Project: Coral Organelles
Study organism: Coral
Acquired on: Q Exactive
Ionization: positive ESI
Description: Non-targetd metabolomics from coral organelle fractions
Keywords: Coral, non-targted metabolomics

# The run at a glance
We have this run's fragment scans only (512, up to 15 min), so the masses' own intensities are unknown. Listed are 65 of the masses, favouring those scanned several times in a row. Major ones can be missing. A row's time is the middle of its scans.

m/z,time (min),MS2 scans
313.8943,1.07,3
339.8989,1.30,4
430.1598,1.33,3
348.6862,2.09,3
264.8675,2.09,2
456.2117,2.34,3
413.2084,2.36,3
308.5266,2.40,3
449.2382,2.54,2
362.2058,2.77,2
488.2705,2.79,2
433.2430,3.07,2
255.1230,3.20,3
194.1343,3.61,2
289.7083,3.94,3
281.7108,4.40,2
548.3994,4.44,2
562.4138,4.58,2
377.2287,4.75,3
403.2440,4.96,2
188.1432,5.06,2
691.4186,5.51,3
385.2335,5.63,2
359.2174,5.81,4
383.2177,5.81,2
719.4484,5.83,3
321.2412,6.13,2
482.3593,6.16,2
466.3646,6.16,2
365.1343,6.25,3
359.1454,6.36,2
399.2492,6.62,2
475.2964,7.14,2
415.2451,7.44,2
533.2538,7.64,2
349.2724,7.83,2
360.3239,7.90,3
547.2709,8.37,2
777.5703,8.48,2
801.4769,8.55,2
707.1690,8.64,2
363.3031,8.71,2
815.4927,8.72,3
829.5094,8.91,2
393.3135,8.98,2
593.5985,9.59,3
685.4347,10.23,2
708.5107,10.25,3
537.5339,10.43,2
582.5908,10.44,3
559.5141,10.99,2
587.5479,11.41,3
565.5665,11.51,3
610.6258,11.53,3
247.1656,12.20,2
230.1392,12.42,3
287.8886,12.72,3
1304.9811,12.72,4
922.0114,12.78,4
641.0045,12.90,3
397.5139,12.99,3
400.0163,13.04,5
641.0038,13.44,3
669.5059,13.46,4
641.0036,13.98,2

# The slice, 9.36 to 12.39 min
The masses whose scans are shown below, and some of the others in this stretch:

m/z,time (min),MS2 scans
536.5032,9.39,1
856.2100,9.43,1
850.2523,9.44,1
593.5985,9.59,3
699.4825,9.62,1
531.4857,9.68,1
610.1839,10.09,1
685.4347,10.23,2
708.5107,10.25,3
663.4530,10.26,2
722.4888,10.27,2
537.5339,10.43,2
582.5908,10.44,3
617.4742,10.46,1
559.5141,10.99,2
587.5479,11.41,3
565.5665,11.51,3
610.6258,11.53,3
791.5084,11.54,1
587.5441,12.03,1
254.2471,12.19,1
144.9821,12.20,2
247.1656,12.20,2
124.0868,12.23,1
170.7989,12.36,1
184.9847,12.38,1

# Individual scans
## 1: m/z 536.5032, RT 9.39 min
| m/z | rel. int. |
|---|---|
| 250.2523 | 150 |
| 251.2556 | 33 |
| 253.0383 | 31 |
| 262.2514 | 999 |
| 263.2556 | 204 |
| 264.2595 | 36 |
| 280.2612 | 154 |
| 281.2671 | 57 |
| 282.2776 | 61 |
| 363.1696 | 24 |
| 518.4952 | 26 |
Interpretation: Tentative composition C34H66NO3+. A better scan would help confirm this.

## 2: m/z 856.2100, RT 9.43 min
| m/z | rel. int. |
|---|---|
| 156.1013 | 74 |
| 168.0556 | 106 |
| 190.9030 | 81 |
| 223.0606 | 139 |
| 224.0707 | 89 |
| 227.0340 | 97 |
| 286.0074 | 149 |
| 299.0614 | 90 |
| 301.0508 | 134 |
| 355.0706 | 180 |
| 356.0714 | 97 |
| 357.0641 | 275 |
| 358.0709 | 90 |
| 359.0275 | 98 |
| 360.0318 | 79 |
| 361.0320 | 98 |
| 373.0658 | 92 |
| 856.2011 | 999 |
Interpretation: Small ions: 168.0556 C10H6N3+. No confident formula. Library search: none.

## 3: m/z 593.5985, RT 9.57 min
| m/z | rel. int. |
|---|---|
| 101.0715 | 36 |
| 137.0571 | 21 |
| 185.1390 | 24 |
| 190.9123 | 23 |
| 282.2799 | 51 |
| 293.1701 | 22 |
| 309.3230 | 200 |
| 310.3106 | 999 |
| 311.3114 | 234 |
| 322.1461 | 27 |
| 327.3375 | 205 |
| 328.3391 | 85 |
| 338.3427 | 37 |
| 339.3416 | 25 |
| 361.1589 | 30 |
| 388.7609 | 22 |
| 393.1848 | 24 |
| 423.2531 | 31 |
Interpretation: Tentative composition C38H77N2O2+. A better scan would help confirm this. (p = 0.70).
Annotated peaks:
  327.3375 = C20H43N2O+
  310.3106 = C20H40NO+
  282.2799 = C18H36NO+
Possible structures for C38H76N2O2 [M+H]+ (probability):
  CCCCCCCCCCCCCCCCCC(=O)NCCNC(=O)CCCCCCCCCCCCCCCCC 0.32
  CC(C)CCCCCCCCCCCCCCC(=O)NCCNC(=O)CCCCCCCCCCCCCCC(C)C 0.03
  not listed 0.65

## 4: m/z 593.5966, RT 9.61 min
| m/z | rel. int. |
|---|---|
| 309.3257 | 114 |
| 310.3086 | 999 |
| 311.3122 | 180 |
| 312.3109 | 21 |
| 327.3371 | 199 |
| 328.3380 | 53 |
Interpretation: Tentative composition C38H77N2O2+. A better scan would help confirm this.

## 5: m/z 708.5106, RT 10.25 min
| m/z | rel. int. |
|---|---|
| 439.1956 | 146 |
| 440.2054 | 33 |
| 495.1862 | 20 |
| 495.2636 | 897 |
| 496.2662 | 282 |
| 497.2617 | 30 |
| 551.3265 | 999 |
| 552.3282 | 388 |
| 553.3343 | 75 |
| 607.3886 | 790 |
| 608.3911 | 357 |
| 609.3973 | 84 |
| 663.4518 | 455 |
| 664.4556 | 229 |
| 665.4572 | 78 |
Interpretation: Precursor loses C2H7N to 663.4518. Tentative formulas, best first: C46H66N3O3+ 0.14. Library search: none.

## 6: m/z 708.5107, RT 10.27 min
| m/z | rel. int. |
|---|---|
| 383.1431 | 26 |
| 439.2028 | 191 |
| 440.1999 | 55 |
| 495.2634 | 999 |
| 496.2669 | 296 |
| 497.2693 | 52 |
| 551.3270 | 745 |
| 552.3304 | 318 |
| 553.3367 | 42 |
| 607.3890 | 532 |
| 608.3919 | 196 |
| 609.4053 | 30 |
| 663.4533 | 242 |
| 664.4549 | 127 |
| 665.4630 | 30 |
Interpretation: Precursor loses C2H7N to 663.4533. Tentative formulas, best first: C46H66N3O3+ 0.12. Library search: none.

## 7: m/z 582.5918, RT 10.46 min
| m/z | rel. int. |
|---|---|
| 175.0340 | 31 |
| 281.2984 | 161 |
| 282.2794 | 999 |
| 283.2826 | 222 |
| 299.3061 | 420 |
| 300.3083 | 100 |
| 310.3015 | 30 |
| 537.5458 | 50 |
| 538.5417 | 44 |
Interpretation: [M+NH4]+ of C36H72N2O2; a weak lead is N-[2-(hexadecanoylamino)ethyl]octadecanamide, CCCCCCCCCCCCCCCCCC(=O)NCCNC(=O)CCCCCCCCCCCCCCC or something close to it. (p = 0.70).
Annotated peaks:
  299.3061 = C18H39N2O+
  282.2794 = C18H36NO+

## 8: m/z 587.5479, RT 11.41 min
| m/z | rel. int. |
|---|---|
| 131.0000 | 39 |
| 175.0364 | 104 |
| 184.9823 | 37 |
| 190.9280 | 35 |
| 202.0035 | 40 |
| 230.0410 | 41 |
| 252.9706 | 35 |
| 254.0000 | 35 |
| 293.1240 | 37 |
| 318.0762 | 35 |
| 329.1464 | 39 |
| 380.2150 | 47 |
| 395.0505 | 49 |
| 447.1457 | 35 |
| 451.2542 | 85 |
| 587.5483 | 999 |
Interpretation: Tentative composition C36H72N2NaO2+. Another ion of the same compound would help confirm this.

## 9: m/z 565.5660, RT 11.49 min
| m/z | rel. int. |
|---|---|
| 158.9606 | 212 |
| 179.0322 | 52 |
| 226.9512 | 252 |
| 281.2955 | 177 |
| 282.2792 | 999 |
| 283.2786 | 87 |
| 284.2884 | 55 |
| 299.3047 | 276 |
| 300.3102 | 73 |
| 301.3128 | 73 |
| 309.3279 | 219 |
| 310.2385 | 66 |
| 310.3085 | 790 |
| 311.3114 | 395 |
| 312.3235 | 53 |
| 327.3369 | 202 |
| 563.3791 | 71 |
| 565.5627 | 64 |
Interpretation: The ion is C36H73N2O2+. A better scan would help confirm this.

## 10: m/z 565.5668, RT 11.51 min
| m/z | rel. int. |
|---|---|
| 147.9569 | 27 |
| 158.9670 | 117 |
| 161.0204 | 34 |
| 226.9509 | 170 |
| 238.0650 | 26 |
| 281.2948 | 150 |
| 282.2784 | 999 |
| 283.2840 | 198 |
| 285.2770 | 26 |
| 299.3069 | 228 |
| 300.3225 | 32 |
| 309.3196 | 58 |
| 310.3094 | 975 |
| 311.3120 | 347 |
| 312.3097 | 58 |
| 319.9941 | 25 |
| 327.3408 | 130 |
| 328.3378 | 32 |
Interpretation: The ion is C36H73N2O2+. A better scan would help confirm this.

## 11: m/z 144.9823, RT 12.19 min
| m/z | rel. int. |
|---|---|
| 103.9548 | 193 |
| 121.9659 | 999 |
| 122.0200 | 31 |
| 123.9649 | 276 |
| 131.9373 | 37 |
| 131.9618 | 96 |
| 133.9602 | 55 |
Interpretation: Reads as inorganic or metal-containing ion. (p = 0.80)

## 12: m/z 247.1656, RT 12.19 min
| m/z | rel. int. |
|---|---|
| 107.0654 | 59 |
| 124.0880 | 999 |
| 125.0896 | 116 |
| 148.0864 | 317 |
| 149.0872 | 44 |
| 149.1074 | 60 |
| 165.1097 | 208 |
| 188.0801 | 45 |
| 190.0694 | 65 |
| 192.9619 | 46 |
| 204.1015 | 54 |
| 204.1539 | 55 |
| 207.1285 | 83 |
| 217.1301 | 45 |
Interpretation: Tentative composition C12H19N6+. A better scan would help confirm this. (p = 0.84).
Annotated peaks:
  149.1074 = C9H13N2+ loss of C3H6N4
  148.0864 = C8H10N3+ loss of C4H9N3
  124.0880 = C6H10N3+

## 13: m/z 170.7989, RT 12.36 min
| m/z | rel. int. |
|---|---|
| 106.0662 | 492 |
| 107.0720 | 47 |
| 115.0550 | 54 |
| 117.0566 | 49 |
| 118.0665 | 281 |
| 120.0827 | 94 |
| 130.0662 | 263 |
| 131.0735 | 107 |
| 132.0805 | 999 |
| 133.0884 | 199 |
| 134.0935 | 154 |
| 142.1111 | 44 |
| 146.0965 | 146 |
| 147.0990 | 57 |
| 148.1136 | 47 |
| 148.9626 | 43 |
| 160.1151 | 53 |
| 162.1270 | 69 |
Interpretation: No confident formula. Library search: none.

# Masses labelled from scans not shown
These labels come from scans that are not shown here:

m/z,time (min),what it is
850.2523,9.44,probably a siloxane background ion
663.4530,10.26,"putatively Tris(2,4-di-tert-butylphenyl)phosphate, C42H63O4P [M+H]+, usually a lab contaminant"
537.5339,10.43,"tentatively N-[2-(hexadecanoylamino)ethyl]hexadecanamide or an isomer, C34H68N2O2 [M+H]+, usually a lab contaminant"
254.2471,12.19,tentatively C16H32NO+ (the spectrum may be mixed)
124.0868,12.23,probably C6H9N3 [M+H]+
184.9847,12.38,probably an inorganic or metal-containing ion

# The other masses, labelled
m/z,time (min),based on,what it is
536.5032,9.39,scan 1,tentatively C34H66NO3+
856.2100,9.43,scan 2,no label
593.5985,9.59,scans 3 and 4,tentatively C38H77N2O2+
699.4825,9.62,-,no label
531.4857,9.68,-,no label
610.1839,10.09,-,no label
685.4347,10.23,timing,"probably [M+Na]+ of the molecule that gives 663.4530 (putatively Tris(2,4-di-tert-butylphenyl)phosphate), usually a lab contaminant"
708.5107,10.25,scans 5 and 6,no label
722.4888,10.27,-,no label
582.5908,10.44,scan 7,"tentatively N-[2-(hexadecanoylamino)ethyl]octadecanamide or an isomer, C36H72N2O2 [M+NH4]+, usually a lab contaminant"
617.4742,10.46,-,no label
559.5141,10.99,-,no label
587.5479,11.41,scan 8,tentatively C36H72N2NaO2+
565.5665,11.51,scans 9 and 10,probably C36H73N2O2+
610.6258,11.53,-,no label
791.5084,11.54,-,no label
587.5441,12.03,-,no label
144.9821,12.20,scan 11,probably an inorganic or metal-containing ion
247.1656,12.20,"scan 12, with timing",probably [2M+H]+ of the molecule that gives 124.0868 (C6H9N3)
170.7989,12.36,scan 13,no label

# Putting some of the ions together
- At 10.26 min, 2 masses probably come from one molecule, putatively Tris(2,4-di-tert-butylphenyl)phosphate (C42H63O4P), usually a lab contaminant: 663.4530 [M+H]+ and 685.4347 [M+Na]+.
- At 12.23 min, 2 masses probably come from one molecule, C6H9N3: 124.0868 [M+H]+ and 247.1656 [2M+H]+.